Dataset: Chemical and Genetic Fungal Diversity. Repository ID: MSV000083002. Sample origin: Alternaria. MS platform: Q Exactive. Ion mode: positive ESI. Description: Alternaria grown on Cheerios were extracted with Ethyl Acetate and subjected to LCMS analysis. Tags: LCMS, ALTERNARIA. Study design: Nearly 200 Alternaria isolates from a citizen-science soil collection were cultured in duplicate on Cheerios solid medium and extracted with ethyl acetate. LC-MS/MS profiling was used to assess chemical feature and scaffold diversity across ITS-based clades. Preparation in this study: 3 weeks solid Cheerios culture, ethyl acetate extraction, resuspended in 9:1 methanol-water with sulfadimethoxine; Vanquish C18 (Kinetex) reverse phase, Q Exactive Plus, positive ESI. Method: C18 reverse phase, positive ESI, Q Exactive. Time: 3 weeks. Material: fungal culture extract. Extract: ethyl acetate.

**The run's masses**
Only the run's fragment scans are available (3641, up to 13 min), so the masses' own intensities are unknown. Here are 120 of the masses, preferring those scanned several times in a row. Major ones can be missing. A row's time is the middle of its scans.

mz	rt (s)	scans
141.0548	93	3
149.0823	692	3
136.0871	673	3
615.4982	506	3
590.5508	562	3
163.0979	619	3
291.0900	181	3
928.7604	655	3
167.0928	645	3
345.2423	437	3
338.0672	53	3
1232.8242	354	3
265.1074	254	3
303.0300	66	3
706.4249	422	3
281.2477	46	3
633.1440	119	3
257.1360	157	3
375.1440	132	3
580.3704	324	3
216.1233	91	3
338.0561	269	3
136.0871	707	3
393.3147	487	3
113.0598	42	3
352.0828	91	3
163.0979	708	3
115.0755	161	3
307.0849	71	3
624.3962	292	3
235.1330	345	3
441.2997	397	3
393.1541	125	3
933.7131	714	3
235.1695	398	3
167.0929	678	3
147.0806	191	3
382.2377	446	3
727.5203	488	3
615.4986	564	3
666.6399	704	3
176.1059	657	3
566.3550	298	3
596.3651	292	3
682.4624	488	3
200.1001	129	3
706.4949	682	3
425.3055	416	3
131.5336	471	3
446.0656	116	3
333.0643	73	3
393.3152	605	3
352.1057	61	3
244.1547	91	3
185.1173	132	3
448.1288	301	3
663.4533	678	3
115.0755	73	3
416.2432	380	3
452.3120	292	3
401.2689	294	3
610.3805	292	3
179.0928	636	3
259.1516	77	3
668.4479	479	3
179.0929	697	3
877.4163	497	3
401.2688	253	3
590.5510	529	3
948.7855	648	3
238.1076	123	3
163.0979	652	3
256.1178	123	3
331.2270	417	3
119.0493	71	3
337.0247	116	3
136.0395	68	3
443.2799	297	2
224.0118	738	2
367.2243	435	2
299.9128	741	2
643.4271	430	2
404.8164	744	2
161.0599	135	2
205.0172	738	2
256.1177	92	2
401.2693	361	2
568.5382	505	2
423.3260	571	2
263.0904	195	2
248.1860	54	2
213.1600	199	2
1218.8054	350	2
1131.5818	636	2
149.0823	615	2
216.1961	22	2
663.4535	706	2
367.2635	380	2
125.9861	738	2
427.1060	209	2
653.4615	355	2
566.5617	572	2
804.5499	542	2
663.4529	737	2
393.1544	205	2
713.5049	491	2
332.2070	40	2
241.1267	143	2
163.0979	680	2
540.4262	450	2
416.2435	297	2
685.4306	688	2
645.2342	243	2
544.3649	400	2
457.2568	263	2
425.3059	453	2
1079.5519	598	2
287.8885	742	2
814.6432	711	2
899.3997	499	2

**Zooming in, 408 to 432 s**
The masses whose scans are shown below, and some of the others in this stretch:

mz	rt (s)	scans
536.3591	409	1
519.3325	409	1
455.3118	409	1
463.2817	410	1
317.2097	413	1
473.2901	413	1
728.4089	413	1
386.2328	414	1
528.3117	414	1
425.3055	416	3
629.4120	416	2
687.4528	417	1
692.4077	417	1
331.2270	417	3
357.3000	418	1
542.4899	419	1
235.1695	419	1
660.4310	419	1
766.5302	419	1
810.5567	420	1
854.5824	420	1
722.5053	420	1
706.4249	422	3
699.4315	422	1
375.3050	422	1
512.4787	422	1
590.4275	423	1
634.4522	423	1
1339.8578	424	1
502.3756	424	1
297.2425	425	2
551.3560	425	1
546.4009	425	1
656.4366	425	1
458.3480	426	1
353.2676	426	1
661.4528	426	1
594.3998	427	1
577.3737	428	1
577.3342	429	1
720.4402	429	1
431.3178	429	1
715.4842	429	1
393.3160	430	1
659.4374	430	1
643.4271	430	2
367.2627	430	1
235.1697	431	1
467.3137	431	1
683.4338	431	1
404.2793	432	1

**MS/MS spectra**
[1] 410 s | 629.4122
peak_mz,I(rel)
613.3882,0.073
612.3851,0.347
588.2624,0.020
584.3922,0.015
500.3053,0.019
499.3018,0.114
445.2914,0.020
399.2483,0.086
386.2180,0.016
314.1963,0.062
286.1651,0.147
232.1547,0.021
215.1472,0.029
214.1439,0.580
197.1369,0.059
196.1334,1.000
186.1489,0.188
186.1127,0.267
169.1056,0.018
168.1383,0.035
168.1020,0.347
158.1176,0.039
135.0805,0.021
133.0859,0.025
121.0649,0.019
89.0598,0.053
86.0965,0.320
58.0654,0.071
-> [M+NH4]+ of C31H53N3O9; a weak lead is enniatin J1, CC(C)C1OC(=O)C(C(C)C)N(C)C(=O)C(C(C)C)OC(=O)C(C(C)C)N(C)C(=O)C(C(C)C)OC(=O)C(C)N(C)C1=O or something close to it. Class: Peptidomimetics.
Ranked candidates for C31H53N3O9 [M+NH4]+: 0.42 enniatin J1, CC(C)C1OC(=O)C(C(C)C)N(C)C(=O)C(C(C)C)OC(=O)C(C(C)C)N(C)C(=O)C(C(C)C)OC(=O)C(C)N(C)C1=O; 0.24 CC1OC(=O)C(C(C)C)N(C)C(=O)C(C(C)C)OC(=O)C(C(C)C)N(C)C(=O)C(C(C)C)OC(=O)C(C(C)C)N(C)C1=O; 0.34 other
Peaks: 612.3851 = C31H54N3O9+ (NH3 lost); 499.3018 = C25H43N2O8+ (C6H14N2O lost); 399.2483 = C20H35N2O6+; 314.1963 = C16H28NO5+; 286.1651 = C14H24NO5+; 214.1439 = C11H20NO3+; 196.1334 = C11H18NO2+; 186.1489 = C10H20NO2+; 186.1127 = C9H16NO3+; 168.1020 = C9H14NO2+; 86.0965 = C5H12N+; 58.0654 = C3H8N+

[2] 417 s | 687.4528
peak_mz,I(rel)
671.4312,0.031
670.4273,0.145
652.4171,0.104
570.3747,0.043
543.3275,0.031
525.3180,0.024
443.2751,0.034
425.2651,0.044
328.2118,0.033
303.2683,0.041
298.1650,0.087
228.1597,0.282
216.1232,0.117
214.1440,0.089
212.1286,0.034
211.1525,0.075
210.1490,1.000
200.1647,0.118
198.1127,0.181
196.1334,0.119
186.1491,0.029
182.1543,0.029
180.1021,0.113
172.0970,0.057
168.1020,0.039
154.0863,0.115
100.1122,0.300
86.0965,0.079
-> [M+NH4]+ of C34H59N3O10; a weak lead is CCC(C)C1C(=O)OC(C(C)C)C(=O)N(C)C(C(C)CC)C(=O)OC(C(C)C)C(=O)N(C)C(C(C)O)C(=O)OC(C(C)C)C(=O)N1C or something close to it.
Ranked candidates for C34H59N3O10 [M+NH4]+: 0.19 CCC(C)C1C(=O)OC(C(C)C)C(=O)N(C)C(C(C)CC)C(=O)OC(C(C)C)C(=O)N(C)C(C(C)O)C(=O)OC(C(C)C)C(=O)N1C; 0.81 other
Peaks: 670.4273 = C34H60N3O10+ (NH3 lost); 652.4171 = C34H58N3O9+ (H2O + NH3 lost); 570.3747 = C29H52N3O8+ (C5H11NO2 lost); 425.2651 = C22H37N2O6+; 303.2683 = C21H35O+; 298.1650 = C15H24NO5+; 228.1597 = C12H22NO3+; 216.1232 = C10H18NO4+; 214.1440 = C11H20NO3+; 210.1490 = C12H20NO2+; 200.1647 = C11H22NO2+; 198.1127 = C10H16NO3+; 196.1334 = C11H18NO2+; 180.1021 = C10H14NO2+; 172.0970 = C8H14NO3+; 154.0863 = C8H12NO2+; 100.1122 = C6H14N+; 86.0965 = C5H12N+

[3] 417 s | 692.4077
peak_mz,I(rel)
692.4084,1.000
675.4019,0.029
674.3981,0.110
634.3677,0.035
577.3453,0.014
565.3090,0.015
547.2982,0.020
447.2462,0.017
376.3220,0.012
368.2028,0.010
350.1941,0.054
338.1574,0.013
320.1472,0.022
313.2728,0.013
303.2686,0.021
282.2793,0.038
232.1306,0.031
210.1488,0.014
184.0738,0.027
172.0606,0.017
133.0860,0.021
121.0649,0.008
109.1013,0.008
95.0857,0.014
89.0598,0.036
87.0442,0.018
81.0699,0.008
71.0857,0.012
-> Appears at about the same time as scan 2, and the two masses fit one molecule, C34H59N3O10, as [M+NH4]+ there and [M+Na]+ here. [M+Na]+ of C34H59N3O10; a weak lead is CCC(C)C1C(=O)OC(C(C)C)C(=O)N(C)C(C(C)CC)C(=O)OC(C(C)C)C(=O)N(C)C(C(C)O)C(=O)OC(C(C)C)C(=O)N1C or something close to it. Class: Peptidomimetics. Another ion of the same compound would help confirm this.
Peaks: 692.4084 = precursor; 674.3981 = C34H57N3NaO9+ (H2O lost); 577.3453 = C29H50N2NaO8+ (C5H9NO2 lost); 565.3090 = C27H46N2NaO9+ (C7H13NO lost); 547.2982 = C27H44N2NaO8+ (C7H15NO2 lost); 447.2462 = C22H36N2NaO6+; 376.3220 = C24H42NO2+; 368.2028 = C14H30N3O8+; 350.1941 = C17H29NNaO5+; 320.1472 = C15H23NNaO5+; 303.2686 = C21H35O+; 282.2793 = C18H36NO+; 232.1306 = C12H19NNaO2+; 210.1488 = C12H20NO2+; 172.0606 = C7H10NO4+; 121.0649 = C8H9O+; 109.1013 = C8H13+; 95.0857 = C7H11+; 87.0442 = C4H7O2+; 81.0699 = C6H9+; 71.0857 = C5H11+

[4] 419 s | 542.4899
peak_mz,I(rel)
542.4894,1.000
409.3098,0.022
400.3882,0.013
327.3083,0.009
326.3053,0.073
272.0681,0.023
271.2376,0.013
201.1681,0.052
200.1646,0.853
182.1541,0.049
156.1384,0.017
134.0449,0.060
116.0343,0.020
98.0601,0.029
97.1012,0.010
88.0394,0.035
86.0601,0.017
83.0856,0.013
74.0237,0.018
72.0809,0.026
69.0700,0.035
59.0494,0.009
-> Ion formula probably C31H64N3O4+.
Peaks: 542.4894 = precursor; 326.3053 = C20H40NO2+; 200.1646 = C11H22NO2+; 182.1541 = C11H20NO+; 134.0449 = C4H8NO4+; 88.0394 = C3H6NO2+; 69.0700 = C5H9+

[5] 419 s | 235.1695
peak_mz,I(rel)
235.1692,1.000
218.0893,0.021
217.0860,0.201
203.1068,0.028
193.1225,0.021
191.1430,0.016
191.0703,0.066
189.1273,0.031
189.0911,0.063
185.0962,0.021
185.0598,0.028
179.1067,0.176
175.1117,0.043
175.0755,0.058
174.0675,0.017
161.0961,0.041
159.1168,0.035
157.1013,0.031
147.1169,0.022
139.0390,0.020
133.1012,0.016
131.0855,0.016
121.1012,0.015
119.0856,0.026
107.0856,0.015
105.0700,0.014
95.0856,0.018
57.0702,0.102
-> Ion C15H23O2+, likely [M+H]+ of C15H22O2; structure open.
Ranked candidates for C15H22O2 [M+H]+: 0.38 3,5-Ditert-butyl-4-hydroxybenzaldehyde, CC(C)(C)c1cc(C=O)cc(C(C)(C)C)c1O; 0.19 3,5-Di-tert-butylsalicylaldehyde, CC(C)(C)c1cc(C=O)c(O)c(C(C)(C)C)c1; 0.04 3,5-Di-tert-butylbenzoic acid, CC(C)(C)c1cc(C(=O)O)cc(C(C)(C)C)c1; 0.39 other
Peaks: 235.1692 = precursor; 193.1225 = C12H17O2+ (C3H6 lost); 191.1430 = C13H19O+ (C2H4O lost); 189.1273 = C13H17O+ (C2H6O lost); 179.1067 = C11H15O2+ (C4H8 lost); 175.1117 = C12H15O+ (C3H8O lost); 161.0961 = C11H13O+ (C4H10O lost); 159.1168 = C12H15+ (C3H8O2 lost); 157.1013 = C12H13+; 147.1169 = C11H15+ (C4H8O2 lost); 133.1012 = C10H13+ (C5H10O2 lost); 131.0855 = C10H11+ (C5H12O2 lost); 121.1012 = C9H13+ (C6H10O2 lost); 119.0856 = C9H11+ (C6H12O2 lost); 107.0856 = C8H11+ (C7H12O2 lost); 105.0700 = C8H9+ (C7H14O2 lost); 95.0856 = C7H11+ (C8H12O2 lost); 57.0702 = C4H9+ (C11H14O2 lost)

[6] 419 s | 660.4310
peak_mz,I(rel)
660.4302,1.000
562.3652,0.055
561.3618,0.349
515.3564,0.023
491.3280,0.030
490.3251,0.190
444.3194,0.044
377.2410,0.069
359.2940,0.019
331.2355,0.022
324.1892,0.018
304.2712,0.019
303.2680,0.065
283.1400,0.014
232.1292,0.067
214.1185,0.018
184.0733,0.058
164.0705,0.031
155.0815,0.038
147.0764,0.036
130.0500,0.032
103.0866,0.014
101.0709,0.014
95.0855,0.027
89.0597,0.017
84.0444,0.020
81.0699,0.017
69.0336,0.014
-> [M+Na]+ of C33H59N5O7; a weak lead is Isariin, CCCCCCCCCC1CC(=O)NCC(=O)NC(C(C)C)C(=O)NC(CC(C)C)C(=O)NC(C)C(=O)NC(C(C)C)C(=O)O1 or something close to it. Class: Peptidomimetics. A better scan would help confirm this.
Ranked candidates for C33H59N5O7 [M+Na]+: 0.13 Isariin, CCCCCCCCCC1CC(=O)NCC(=O)NC(C(C)C)C(=O)NC(CC(C)C)C(=O)NC(C)C(=O)NC(C(C)C)C(=O)O1; 0.04 CCCCCCCC(C)C1CC(=O)NCC(=O)NC(C(C)C)C(=O)NC(CC(C)C)C(=O)NC(C)C(=O)NC(C(C)C)C(=O)O1 (in silico); 0.83 other
Peaks: 660.4302 = precursor; 561.3618 = C28H50N4NaO6+ (C5H9NO lost); 515.3564 = C27H48N4NaO4+ (C6H11NO3 lost); 359.2940 = C24H39O2+; 303.2680 = C21H35O+; 232.1292 = C9H18N3O4+; 214.1185 = C9H16N3O3+; 164.0705 = C9H10NO2+; 155.0815 = C7H11N2O2+; 147.0764 = C5H11N2O3+; 130.0500 = C5H8NO3+; 103.0866 = C4H11N2O+; 101.0709 = C4H9N2O+; 95.0855 = C7H11+; 84.0444 = C4H6NO+; 81.0699 = C6H9+; 69.0336 = C4H5O+

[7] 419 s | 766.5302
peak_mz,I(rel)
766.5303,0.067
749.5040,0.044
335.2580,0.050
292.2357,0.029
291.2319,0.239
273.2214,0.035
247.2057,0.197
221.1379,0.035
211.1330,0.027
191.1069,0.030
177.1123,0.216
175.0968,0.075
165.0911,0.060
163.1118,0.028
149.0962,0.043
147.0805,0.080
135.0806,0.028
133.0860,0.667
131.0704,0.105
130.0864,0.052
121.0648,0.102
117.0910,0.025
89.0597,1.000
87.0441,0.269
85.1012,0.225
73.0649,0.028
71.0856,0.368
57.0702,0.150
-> [M+NH4]+ of C39H72O13; a weak lead is CCCCCCCCCc1ccc(OCCOCCOCCOCCOCCOCCOCCOCCOCCOCCOCCOCCO)cc1 or something close to it.
Ranked candidates for C39H72O13 [M+NH4]+: 0.33 CCCCCCCCCc1ccc(OCCOCCOCCOCCOCCOCCOCCOCCOCCOCCOCCOCCO)cc1; 0.04 CCCCCCC(C)(C)c1ccc(OCCOCCOCCOCCOCCOCCOCCOCCOCCOCCOCCOCCO)cc1; 0.63 other
Peaks: 766.5303 = precursor; 749.5040 = C39H73O13+ (NH3 lost); 335.2580 = C21H35O3+; 291.2319 = C19H31O2+; 247.2057 = C17H27O+; 177.1123 = C8H17O4+; 175.0968 = C8H15O4+; 165.0911 = C10H13O2+; 149.0962 = C10H13O+; 147.0805 = C10H11O+; 133.0860 = C6H13O3+; 131.0704 = C6H11O3+; 121.0648 = C8H9O+; 89.0597 = C4H9O2+; 87.0441 = C4H7O2+; 85.1012 = C6H13+; 71.0856 = C5H11+; 57.0702 = C4H9+

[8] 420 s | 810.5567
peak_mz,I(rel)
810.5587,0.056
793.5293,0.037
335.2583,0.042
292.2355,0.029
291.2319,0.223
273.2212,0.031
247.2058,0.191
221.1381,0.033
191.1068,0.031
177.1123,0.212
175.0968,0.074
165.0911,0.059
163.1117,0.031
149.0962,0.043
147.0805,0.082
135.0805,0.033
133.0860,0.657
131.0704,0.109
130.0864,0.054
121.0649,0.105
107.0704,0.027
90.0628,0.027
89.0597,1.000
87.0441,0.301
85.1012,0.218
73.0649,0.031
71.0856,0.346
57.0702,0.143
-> [M+NH4]+ of C41H76O14; a weak lead is CCCCCCCCCc1ccc(OCCOCCOCCOCCOCCOCCOCCOCCOCCOCCOCCOCCOCCO)cc1 or something close to it.
Ranked candidates for C41H76O14 [M+NH4]+: 0.23 CCCCCCCCCc1ccc(OCCOCCOCCOCCOCCOCCOCCOCCOCCOCCOCCOCCOCCO)cc1; 0.05 CCCCCCC(C)(C)c1ccc(OCCOCCOCCOCCOCCOCCOCCOCCOCCOCCOCCOCCOCCO)cc1; 0.05 CCC(C)CCC(CC)c1ccc(OCCOCCOCCOCCOCCOCCOCCOCCOCCOCCOCCOCCOCCO)cc1; 0.03 CCCCCC(C)(CC)c1ccc(OCCOCCOCCOCCOCCOCCOCCOCCOCCOCCOCCOCCOCCO)cc1; 0.64 other
Peaks: 810.5587 = precursor; 335.2583 = C21H35O3+; 291.2319 = C19H31O2+; 247.2058 = C17H27O+; 177.1123 = C8H17O4+; 175.0968 = C8H15O4+; 165.0911 = C10H13O2+; 149.0962 = C10H13O+; 147.0805 = C10H11O+; 133.0860 = C6H13O3+; 131.0704 = C6H11O3+; 121.0649 = C8H9O+; 89.0597 = C4H9O2+; 87.0441 = C4H7O2+; 85.1012 = C6H13+; 71.0856 = C5H11+; 57.0702 = C4H9+

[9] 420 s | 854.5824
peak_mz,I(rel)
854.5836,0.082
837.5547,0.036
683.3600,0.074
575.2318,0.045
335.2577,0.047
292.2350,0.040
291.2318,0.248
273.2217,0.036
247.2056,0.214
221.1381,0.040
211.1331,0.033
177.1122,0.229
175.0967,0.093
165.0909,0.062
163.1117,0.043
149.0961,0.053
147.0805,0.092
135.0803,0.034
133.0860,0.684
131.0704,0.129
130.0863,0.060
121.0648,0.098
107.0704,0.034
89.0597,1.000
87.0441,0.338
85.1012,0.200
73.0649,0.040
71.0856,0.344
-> [M+NH4]+ of C43H80O15; a weak lead is CCCCCCCCCc1ccc(OCCOCCOCCOCCOCCOCCOCCOCCOCCOCCOCCOCCOCCOCCO)cc1 or something close to it. Class: Phenol ethers.
Ranked candidates for C43H80O15 [M+NH4]+: 0.33 CCCCCCCCCc1ccc(OCCOCCOCCOCCOCCOCCOCCOCCOCCOCCOCCOCCOCCOCCO)cc1; 0.06 CCC(C)CCC(CC)c1ccc(OCCOCCOCCOCCOCCOCCOCCOCCOCCOCCOCCOCCOCCOCCO)cc1; 0.04 CCCCCCC(C)(C)c1ccc(OCCOCCOCCOCCOCCOCCOCCOCCOCCOCCOCCOCCOCCOCCO)cc1; 0.57 other
Peaks: 854.5836 = precursor; 335.2577 = C21H35O3+; 291.2318 = C19H31O2+; 247.2056 = C17H27O+; 177.1122 = C8H17O4+; 175.0967 = C8H15O4+; 165.0909 = C10H13O2+; 163.1117 = C11H15O+; 149.0961 = C10H13O+; 147.0805 = C10H11O+; 133.0860 = C6H13O3+; 131.0704 = C6H11O3+; 121.0648 = C8H9O+; 89.0597 = C4H9O2+; 87.0441 = C4H7O2+; 85.1012 = C6H13+; 73.0649 = C4H9O+; 71.0856 = C5H11+

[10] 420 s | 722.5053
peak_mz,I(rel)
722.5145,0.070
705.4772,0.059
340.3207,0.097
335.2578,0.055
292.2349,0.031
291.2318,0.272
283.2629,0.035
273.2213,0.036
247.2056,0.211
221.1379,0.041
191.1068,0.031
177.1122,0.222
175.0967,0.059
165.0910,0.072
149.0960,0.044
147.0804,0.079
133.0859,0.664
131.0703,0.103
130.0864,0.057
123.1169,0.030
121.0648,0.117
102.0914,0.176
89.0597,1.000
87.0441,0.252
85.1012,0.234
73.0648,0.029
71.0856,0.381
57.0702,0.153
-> [M+NH4]+ of C37H68O12; a weak lead is CCCCCCCCCc1ccc(OCCOCCOCCOCCOCCOCCOCCOCCOCCOCCOCCO)cc1 or something close to it. Class: Phenol ethers.
Ranked candidates for C37H68O12 [M+NH4]+: 0.37 CCCCCCCCCc1ccc(OCCOCCOCCOCCOCCOCCOCCOCCOCCOCCOCCO)cc1; 0.11 CCCCCCC(C)(C)c1ccc(OCCOCCOCCOCCOCCOCCOCCOCCOCCOCCOCCO)cc1; 0.06 CCC(C)CCC(CC)c1ccc(OCCOCCOCCOCCOCCOCCOCCOCCOCCOCCOCCO)cc1; 0.46 other
Peaks: 705.4772 = C37H69O12+ (NH3 lost); 340.3207 = C21H42NO2+; 335.2578 = C21H35O3+; 291.2318 = C19H31O2+; 247.2056 = C17H27O+; 221.1379 = C10H21O5+; 177.1122 = C8H17O4+; 175.0967 = C8H15O4+; 165.0910 = C10H13O2+; 149.0960 = C10H13O+; 147.0804 = C10H11O+; 133.0859 = C6H13O3+; 131.0703 = C6H11O3+; 121.0648 = C8H9O+; 89.0597 = C4H9O2+; 87.0441 = C4H7O2+; 85.1012 = C6H13+; 71.0856 = C5H11+; 57.0702 = C4H9+

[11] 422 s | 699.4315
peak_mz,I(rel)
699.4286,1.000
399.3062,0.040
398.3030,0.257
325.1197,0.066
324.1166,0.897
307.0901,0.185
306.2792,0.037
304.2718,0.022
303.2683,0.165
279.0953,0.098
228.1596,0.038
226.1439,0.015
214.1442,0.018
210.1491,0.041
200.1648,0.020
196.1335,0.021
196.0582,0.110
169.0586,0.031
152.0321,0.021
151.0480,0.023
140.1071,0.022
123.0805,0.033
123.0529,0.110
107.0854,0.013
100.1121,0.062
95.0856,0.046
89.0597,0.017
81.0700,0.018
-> Low-mass fragments fit 100.1121 C6H14N+, 95.0856 C7H11+. No confident formula. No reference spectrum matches.

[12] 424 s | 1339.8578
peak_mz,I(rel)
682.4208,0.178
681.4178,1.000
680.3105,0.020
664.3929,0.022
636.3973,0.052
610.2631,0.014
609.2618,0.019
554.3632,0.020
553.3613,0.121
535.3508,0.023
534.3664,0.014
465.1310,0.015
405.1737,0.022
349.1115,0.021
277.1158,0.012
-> Ion formula probably C72H116N8NaO14+. Another ion of the same compound would help confirm this. Much of the strong signal is not assigned to this ion.

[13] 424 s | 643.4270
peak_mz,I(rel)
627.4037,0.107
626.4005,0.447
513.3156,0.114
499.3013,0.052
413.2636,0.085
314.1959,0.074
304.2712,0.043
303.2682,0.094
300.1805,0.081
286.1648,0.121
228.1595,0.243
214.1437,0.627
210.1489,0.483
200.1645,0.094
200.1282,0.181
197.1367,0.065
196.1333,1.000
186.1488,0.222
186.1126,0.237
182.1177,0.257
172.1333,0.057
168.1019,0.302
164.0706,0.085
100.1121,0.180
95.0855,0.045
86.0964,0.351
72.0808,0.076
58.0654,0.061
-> [M+NH4]+ of C32H55N3O9; a weak lead is CCC(C)C1C(=O)OC(C(C)C)C(=O)N(C)C(C(C)CC)C(=O)OC(C)C(=O)N(C)C(C(C)CC)C(=O)OC(C)C(=O)N1C or something close to it.
Peaks: 626.4005 = C32H56N3O9+ (NH3 lost); 513.3156 = C26H45N2O8+ (C6H14N2O lost); 499.3013 = C25H43N2O8+ (C7H16N2O lost); 413.2636 = C21H37N2O6+; 314.1959 = C16H28NO5+; 303.2682 = C21H35O+; 300.1805 = C15H26NO5+; 286.1648 = C14H24NO5+; 228.1595 = C12H22NO3+; 214.1437 = C11H20NO3+; 210.1489 = C12H20NO2+; 200.1645 = C11H22NO2+; 200.1282 = C10H18NO3+; 196.1333 = C11H18NO2+; 186.1488 = C10H20NO2+; 186.1126 = C9H16NO3+; 182.1177 = C10H16NO2+; 172.1333 = C9H18NO2+; 168.1019 = C9H14NO2+; 164.0706 = C9H10NO2+; 100.1121 = C6H14N+; 95.0855 = C7H11+; 86.0964 = C5H12N+; 72.0808 = C4H10N+; 58.0654 = C3H8N+

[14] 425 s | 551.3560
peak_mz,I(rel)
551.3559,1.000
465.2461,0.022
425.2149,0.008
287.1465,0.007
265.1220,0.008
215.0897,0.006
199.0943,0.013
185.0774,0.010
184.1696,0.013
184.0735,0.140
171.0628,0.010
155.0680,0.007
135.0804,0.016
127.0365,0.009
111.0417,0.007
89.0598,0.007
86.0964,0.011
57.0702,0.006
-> Low-mass fragments fit 135.0804 C9H11O+, 89.0598 C4H9O2+, 86.0964 C5H12N+. No confident formula. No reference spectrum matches.

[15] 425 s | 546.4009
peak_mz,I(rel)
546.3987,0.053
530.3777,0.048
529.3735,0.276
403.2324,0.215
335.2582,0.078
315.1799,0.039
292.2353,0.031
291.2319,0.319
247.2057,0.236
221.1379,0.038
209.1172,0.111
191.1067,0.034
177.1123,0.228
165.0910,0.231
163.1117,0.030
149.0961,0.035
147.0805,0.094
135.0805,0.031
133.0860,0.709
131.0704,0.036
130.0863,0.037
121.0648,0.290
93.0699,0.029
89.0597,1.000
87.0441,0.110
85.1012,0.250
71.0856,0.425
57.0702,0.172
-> [M+NH4]+ of C29H52O8; a weak lead is CCCCCCCCCc1ccc(OCCOCCOCCOCCOCCOCCOCCO)cc1 or something close to it.
Ranked candidates for C29H52O8 [M+NH4]+: 0.22 CCCCCCCCCc1ccc(OCCOCCOCCOCCOCCOCCOCCO)cc1; 0.18 CCCCCCC(C)(C)c1ccc(OCCOCCOCCOCCOCCOCCOCCO)cc1; 0.60 other
Peaks: 546.3987 = precursor; 529.3735 = C29H53O8+ (NH3 lost); 403.2324 = C20H35O8+ (C9H21N lost); 291.2319 = C19H31O2+; 247.2057 = C17H27O+; 209.1172 = C12H17O3+; 165.0910 = C10H13O2+; 147.0805 = C10H11O+; 121.0648 = C8H9O+; 87.0441 = C4H7O2+; 85.1012 = C6H13+; 71.0856 = C5H11+; 57.0702 = C4H9+

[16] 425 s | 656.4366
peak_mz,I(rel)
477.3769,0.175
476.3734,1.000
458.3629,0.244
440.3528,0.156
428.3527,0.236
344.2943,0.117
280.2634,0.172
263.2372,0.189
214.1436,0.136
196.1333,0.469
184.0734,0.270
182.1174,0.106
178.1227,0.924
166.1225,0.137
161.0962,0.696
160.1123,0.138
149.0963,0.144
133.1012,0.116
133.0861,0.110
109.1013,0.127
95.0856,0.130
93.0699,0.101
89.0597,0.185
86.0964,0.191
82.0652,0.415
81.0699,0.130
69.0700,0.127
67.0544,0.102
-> Ion formula probably C33H63NNaO10+. Another ion of the same compound would help confirm this.
Peaks: 476.3734 = C27H51NNaO4+ (C6H12O6 lost); 344.2943 = C23H38NO+; 280.2634 = C18H34NO+; 263.2372 = C18H31O+; 214.1436 = C11H20NO3+; 196.1333 = C11H18NO2+; 182.1174 = C10H16NO2+; 178.1227 = C11H16NO+; 166.1225 = C10H16NO+; 161.0962 = C11H13O+; 160.1123 = C11H14N+; 149.0963 = C10H13O+; 133.1012 = C10H13+; 133.0861 = C6H13O3+; 109.1013 = C8H13+; 95.0856 = C7H11+; 93.0699 = C7H9+; 89.0597 = C4H9O2+; 86.0964 = C5H12N+; 82.0652 = C5H8N+; 81.0699 = C6H9+; 69.0700 = C5H9+; 67.0544 = C5H7+

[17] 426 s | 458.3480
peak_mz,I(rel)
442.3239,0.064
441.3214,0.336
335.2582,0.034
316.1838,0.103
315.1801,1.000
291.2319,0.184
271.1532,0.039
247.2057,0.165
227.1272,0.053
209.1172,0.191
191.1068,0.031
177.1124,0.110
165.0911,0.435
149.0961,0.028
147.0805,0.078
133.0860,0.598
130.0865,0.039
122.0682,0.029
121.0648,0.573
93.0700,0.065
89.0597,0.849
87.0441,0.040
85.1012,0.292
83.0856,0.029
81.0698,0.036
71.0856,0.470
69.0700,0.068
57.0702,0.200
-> Ion C25H48NO6+, likely [M+NH4]+ of C25H44O6; structure open. Class: Benzene and substituted derivatives.
Ranked candidates for C25H44O6 [M+NH4]+: 0.28 CCCCCCC(C)(C)c1ccc(OCCOCCOCCOCCOCCO)cc1; 0.14 CCCCCCCCCc1ccc(OCCOCCOCCOCCOCCO)cc1; 0.58 other
Peaks: 441.3214 = C25H45O6+ (NH3 lost); 315.1801 = C16H27O6+ (C9H21N lost); 247.2057 = C17H27O+; 227.1272 = C12H19O4+; 209.1172 = C12H17O3+; 165.0911 = C10H13O2+; 147.0805 = C10H11O+; 121.0648 = C8H9O+; 93.0700 = C7H9+; 87.0441 = C4H7O2+; 85.1012 = C6H13+; 71.0856 = C5H11+; 69.0700 = C5H9+; 57.0702 = C4H9+

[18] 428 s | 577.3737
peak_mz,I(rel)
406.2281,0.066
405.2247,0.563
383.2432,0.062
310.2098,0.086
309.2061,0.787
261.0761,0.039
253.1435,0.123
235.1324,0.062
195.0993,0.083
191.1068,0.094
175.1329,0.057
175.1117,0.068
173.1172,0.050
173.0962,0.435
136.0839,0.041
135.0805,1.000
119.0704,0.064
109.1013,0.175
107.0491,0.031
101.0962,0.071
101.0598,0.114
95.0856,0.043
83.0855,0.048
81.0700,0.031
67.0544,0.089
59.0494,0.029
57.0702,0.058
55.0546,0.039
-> Ion C33H53O8+, likely [M+H]+ of C33H52O8; structure open.
Ranked candidates for C33H52O8 [M+H]+: 0.17 CCCCOCCOCC(O)COc1ccc(C(C)(C)c2ccc(OCC(O)COCCOCCCC)cc2)cc1 (in silico); 0.83 other
Peaks: 383.2432 = C21H35O6+ (C12H18O2 lost); 309.2061 = C18H29O4+; 253.1435 = C14H21O4+; 235.1324 = C14H19O3+; 191.1068 = C12H15O2+; 175.1329 = C9H19O3+; 175.1117 = C12H15O+; 173.1172 = C9H17O3+; 173.0962 = C12H13O+; 135.0805 = C9H11O+; 119.0704 = C5H11O3+; 109.1013 = C8H13+; 101.0962 = C6H13O+; 101.0598 = C5H9O2+; 95.0856 = C7H11+; 83.0855 = C6H11+; 67.0544 = C5H7+; 57.0702 = C4H9+

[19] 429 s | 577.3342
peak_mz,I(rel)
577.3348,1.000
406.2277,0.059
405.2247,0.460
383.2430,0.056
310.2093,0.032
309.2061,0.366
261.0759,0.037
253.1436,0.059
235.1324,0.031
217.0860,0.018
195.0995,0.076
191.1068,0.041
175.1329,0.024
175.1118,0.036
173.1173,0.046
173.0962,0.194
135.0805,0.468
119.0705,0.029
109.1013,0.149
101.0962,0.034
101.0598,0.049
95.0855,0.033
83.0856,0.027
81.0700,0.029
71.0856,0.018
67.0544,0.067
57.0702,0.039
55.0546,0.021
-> Ion C30H50NaO9+, likely [M+Na]+ of C30H50O9; structure open.
Peaks: 577.3348 = precursor; 405.2247 = C21H34NaO6+ (C9H16O3 lost); 383.2430 = C21H35O6+ (C9H15NaO3 lost); 309.2061 = C18H29O4+; 261.0759 = C14H13O5+; 253.1436 = C14H21O4+; 235.1324 = C14H19O3+; 195.0995 = C9H16NaO3+; 191.1068 = C12H15O2+; 175.1329 = C9H19O3+; 175.1118 = C12H15O+; 173.1173 = C9H17O3+; 173.0962 = C12H13O+; 135.0805 = C9H11O+; 119.0705 = C5H11O3+; 109.1013 = C8H13+; 101.0962 = C6H13O+; 101.0598 = C5H9O2+; 95.0855 = C7H11+; 83.0856 = C6H11+; 81.0700 = C6H9+; 67.0544 = C5H7+; 57.0702 = C4H9+; 55.0546 = C4H7+

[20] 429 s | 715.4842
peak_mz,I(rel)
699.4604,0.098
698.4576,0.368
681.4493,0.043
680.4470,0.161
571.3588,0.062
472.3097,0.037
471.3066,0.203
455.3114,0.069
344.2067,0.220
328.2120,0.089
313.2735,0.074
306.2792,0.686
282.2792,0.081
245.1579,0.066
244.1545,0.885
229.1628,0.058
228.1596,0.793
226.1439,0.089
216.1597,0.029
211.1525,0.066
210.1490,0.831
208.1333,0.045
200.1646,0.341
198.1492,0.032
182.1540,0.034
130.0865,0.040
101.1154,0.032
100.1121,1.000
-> Ion C36H67N4O10+, likely [M+NH4]+ of C36H63N3O10; structure open.
Peaks: 698.4576 = C36H64N3O10+ (NH3 lost); 680.4470 = C36H62N3O9+ (H2O + NH3 lost); 571.3588 = C29H51N2O9+ (C7H16N2O lost); 471.3066 = C24H43N2O7+; 455.3114 = C24H43N2O6+; 344.2067 = C17H30NO6+; 328.2120 = C17H30NO5+; 313.2735 = C19H37O3+; 306.2792 = C20H36NO+; 282.2792 = C18H36NO+; 244.1545 = C12H22NO4+; 228.1596 = C12H22NO3+; 226.1439 = C12H20NO3+; 210.1490 = C12H20NO2+; 208.1333 = C12H18NO2+; 200.1646 = C11H22NO2+; 100.1121 = C6H14N+

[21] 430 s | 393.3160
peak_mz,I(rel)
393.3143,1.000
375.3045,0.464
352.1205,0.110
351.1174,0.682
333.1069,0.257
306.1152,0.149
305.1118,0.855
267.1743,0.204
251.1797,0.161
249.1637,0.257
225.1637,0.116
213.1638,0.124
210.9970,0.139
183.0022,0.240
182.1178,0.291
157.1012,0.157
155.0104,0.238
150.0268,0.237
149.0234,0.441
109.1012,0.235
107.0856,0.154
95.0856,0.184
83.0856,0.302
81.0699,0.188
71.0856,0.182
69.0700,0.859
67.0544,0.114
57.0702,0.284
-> Composition C28H41O+; not identified further. A better scan would help confirm this.
Peaks: 393.3143 = precursor; 375.3045 = C28H39+ (H2O lost); 267.1743 = C19H23O+ (C9H18 lost); 251.1797 = C19H23+ (C9H18O lost); 249.1637 = C19H21+ (C9H20O lost); 225.1637 = C17H21+ (C11H20O lost); 213.1638 = C16H21+ (C12H20O lost); 157.1012 = C12H13+; 109.1012 = C8H13+; 107.0856 = C8H11+; 95.0856 = C7H11+; 83.0856 = C6H11+; 81.0699 = C6H9+; 71.0856 = C5H11+; 69.0700 = C5H9+; 67.0544 = C5H7+; 57.0702 = C4H9+

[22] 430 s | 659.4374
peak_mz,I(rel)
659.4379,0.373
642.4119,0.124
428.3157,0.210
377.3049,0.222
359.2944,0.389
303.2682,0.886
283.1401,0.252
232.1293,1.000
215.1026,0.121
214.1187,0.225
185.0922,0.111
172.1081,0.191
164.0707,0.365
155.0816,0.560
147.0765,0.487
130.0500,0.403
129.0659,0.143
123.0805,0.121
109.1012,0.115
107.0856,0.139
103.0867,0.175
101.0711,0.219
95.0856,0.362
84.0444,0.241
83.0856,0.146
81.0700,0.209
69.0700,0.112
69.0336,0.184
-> [M+H]+ of C36H58N4O7; a weak lead is Fusaristatin A, C=C1NC(=O)C(C)C(CCC(C)C(=O)C=CC(C)=CCCC(C)CCCCCC)OC(=O)C(CCC(N)=O)NC(=O)C(C)CNC1=O or something close to it.
Peaks: 659.4379 = precursor; 642.4119 = C36H56N3O7+ (NH3 lost); 428.3157 = C27H42NO3+; 377.3049 = C24H41O3+; 359.2944 = C24H39O2+; 303.2682 = C21H35O+; 283.1401 = C12H19N4O4+; 232.1293 = C9H18N3O4+; 215.1026 = C9H15N2O4+; 214.1187 = C9H16N3O3+; 185.0922 = C8H13N2O3+; 172.1081 = C7H14N3O2+; 164.0707 = C9H10NO2+; 155.0816 = C7H11N2O2+; 147.0765 = C5H11N2O3+; 130.0500 = C5H8NO3+; 129.0659 = C5H9N2O2+; 123.0805 = C8H11O+; 109.1012 = C8H13+; 107.0856 = C8H11+; 103.0867 = C4H11N2O+; 101.0711 = C4H9N2O+; 95.0856 = C7H11+; 84.0444 = C4H6NO+; 83.0856 = C6H11+; 81.0700 = C6H9+; 69.0700 = C5H9+; 69.0336 = C4H5O+

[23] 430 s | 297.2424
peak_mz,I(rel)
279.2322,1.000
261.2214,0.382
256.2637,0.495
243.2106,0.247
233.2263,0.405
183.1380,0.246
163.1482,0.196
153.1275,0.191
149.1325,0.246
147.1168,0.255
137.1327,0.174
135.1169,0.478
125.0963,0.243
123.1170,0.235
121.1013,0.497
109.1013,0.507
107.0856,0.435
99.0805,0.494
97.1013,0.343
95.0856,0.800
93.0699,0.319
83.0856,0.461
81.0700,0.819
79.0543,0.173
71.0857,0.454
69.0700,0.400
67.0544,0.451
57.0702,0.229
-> Tentatively the lipid FA 18:1;O2 (C18H34O4, [M+H-H2O]+).
Peaks: 279.2322 = C18H31O2+ (H2O lost); 261.2214 = C18H29O+ (2 H2O lost); 243.2106 = C18H27+ (3 H2O lost); 233.2263 = C17H29+ (CH2O2 + H2O lost); 183.1380 = C11H19O2+ (C7H14O lost); 163.1482 = C12H19+ (C6H14O3 lost); 153.1275 = C10H17O+ (C8H16O2 lost); 149.1325 = C11H17+ (C7H16O3 lost); 147.1168 = C11H15+; 137.1327 = C10H17+ (C8H16O3 lost); 135.1169 = C10H15+ (C8H18O3 lost); 125.0963 = C8H13O+ (C10H20O2 lost); 123.1170 = C9H15+ (C9H18O3 lost); 121.1013 = C9H13+ (C9H20O3 lost); 109.1013 = C8H13+ (C10H20O3 lost); 107.0856 = C8H11+ (C10H22O3 lost); 99.0805 = C6H11O+ (C12H22O2 lost); 97.1013 = C7H13+; 95.0856 = C7H11+; 93.0699 = C7H9+; 83.0856 = C6H11+; 81.0700 = C6H9+; 79.0543 = C6H7+; 71.0857 = C5H11+; 69.0700 = C5H9+; 67.0544 = C5H7+; 57.0702 = C4H9+

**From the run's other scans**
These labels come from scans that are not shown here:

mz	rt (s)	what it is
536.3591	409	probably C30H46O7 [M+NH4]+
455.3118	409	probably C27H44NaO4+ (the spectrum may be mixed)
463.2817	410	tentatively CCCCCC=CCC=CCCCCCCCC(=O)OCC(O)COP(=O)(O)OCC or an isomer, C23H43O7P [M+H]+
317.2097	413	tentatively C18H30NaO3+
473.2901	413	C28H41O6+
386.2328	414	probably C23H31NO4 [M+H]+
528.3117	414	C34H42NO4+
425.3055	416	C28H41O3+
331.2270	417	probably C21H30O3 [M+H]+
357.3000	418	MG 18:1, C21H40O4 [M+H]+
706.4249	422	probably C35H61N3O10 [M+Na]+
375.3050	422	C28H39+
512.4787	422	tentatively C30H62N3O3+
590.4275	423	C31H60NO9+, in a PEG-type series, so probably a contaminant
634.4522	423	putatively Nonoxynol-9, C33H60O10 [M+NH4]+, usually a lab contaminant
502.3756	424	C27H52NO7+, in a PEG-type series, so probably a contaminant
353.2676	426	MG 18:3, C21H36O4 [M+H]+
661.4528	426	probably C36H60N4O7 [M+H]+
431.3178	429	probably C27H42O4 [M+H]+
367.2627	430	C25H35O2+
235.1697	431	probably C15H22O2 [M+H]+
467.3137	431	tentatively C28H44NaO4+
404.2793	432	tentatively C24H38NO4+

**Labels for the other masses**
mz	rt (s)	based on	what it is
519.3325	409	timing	probably [M+H]+ of the molecule that gives 536.3591 (C30H46O7)
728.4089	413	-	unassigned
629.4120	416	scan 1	tentatively enniatin J1 or an isomer, C31H53N3O9 [M+NH4]+
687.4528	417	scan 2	tentatively CCC(C)C1C(=O)OC(C(C)C)C(=O)N(C)C(C(C)CC)C(=O)OC(C(C)C)C(=O)N(C)C(C(C)O)C(=O)OC(C(C)C)C(=O)N1C or an isomer, C34H59N3O10 [M+NH4]+
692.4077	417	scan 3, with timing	probably [M+Na]+ of the molecule that gives 687.4528 (C34H59N3O10)
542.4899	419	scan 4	tentatively C31H64N3O4+
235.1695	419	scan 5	probably C15H22O2 [M+H]+
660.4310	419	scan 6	tentatively Isariin or an isomer, C33H59N5O7 [M+Na]+
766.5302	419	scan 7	tentatively CCCCCCCCCc1ccc(OCCOCCOCCOCCOCCOCCOCCOCCOCCOCCOCCOCCO)cc1 or an isomer, C39H72O13 [M+NH4]+, usually a lab contaminant
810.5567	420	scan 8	tentatively CCCCCCCCCc1ccc(OCCOCCOCCOCCOCCOCCOCCOCCOCCOCCOCCOCCOCCO)cc1 or an isomer, C41H76O14 [M+NH4]+, usually a lab contaminant
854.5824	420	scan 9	tentatively CCCCCCCCCc1ccc(OCCOCCOCCOCCOCCOCCOCCOCCOCCOCCOCCOCCOCCOCCO)cc1 or an isomer, C43H80O15 [M+NH4]+, usually a lab contaminant
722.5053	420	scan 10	tentatively CCCCCCCCCc1ccc(OCCOCCOCCOCCOCCOCCOCCOCCOCCOCCOCCO)cc1 or an isomer, C37H68O12 [M+NH4]+, usually a lab contaminant
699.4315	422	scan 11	unassigned
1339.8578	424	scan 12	tentatively C72H116N8NaO14+ (the spectrum may be mixed)
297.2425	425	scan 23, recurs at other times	tentatively FA 18:1;O2, C18H34O4 [M+H-H2O]+ (perhaps background, or a peak's tail)
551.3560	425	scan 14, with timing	probably [M+Na]+ of the molecule that gives 546.4009 (tentatively CCCCCCCCCc1ccc(OCCOCCOCCOCCOCCOCCOCCO)cc1 or an isomer), usually a lab contaminant
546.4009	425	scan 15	tentatively CCCCCCCCCc1ccc(OCCOCCOCCOCCOCCOCCOCCO)cc1 or an isomer, C29H52O8 [M+NH4]+, usually a lab contaminant
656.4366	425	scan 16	tentatively C33H63NNaO10+
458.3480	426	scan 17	probably C25H44O6 [M+NH4]+, in a PEG-type series, so probably a contaminant
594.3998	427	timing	probably [M+NH4]+ of the molecule that gives 577.3737 (C33H52O8)
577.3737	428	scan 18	probably C33H52O8 [M+H]+
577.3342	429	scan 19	probably C30H50O9 [M+Na]+
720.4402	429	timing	probably [M+Na]+ of the molecule that gives 715.4842 (C36H63N3O10)
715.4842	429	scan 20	probably C36H63N3O10 [M+NH4]+
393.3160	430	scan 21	probably C28H41O+
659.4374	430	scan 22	tentatively Fusaristatin A or an isomer, C36H58N4O7 [M+H]+
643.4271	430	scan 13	tentatively CCC(C)C1C(=O)OC(C(C)C)C(=O)N(C)C(C(C)CC)C(=O)OC(C)C(=O)N(C)C(C(C)CC)C(=O)OC(C)C(=O)N1C or an isomer, C32H55N3O9 [M+NH4]+
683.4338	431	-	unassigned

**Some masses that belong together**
- At 409 s, 2 masses probably come from one molecule, C30H46O7: 536.3591 [M+NH4]+ and 519.3325 [M+H]+.
- At 417 s, 2 masses probably come from one molecule, tentatively CCC(C)C1C(=O)OC(C(C)C)C(=O)N(C)C(C(C)CC)C(=O)OC(C(C)C)C(=O)N(C)C(C(C)O)C(=O)OC(C(C)C)C(=O)N1C or an isomer (C34H59N3O10): 687.4528 [M+NH4]+ and 692.4077 [M+Na]+.
- At 425 s, 2 masses probably come from one molecule, tentatively CCCCCCCCCc1ccc(OCCOCCOCCOCCOCCOCCOCCO)cc1 or an isomer (C29H52O8), usually a lab contaminant: 546.4009 [M+NH4]+ and 551.3560 [M+Na]+.
- At 428 s, 2 masses probably come from one molecule, C33H52O8: 577.3737 [M+H]+ and 594.3998 [M+NH4]+.
- At 429 s, 2 masses probably come from one molecule, C36H63N3O10: 715.4842 [M+NH4]+ and 720.4402 [M+Na]+.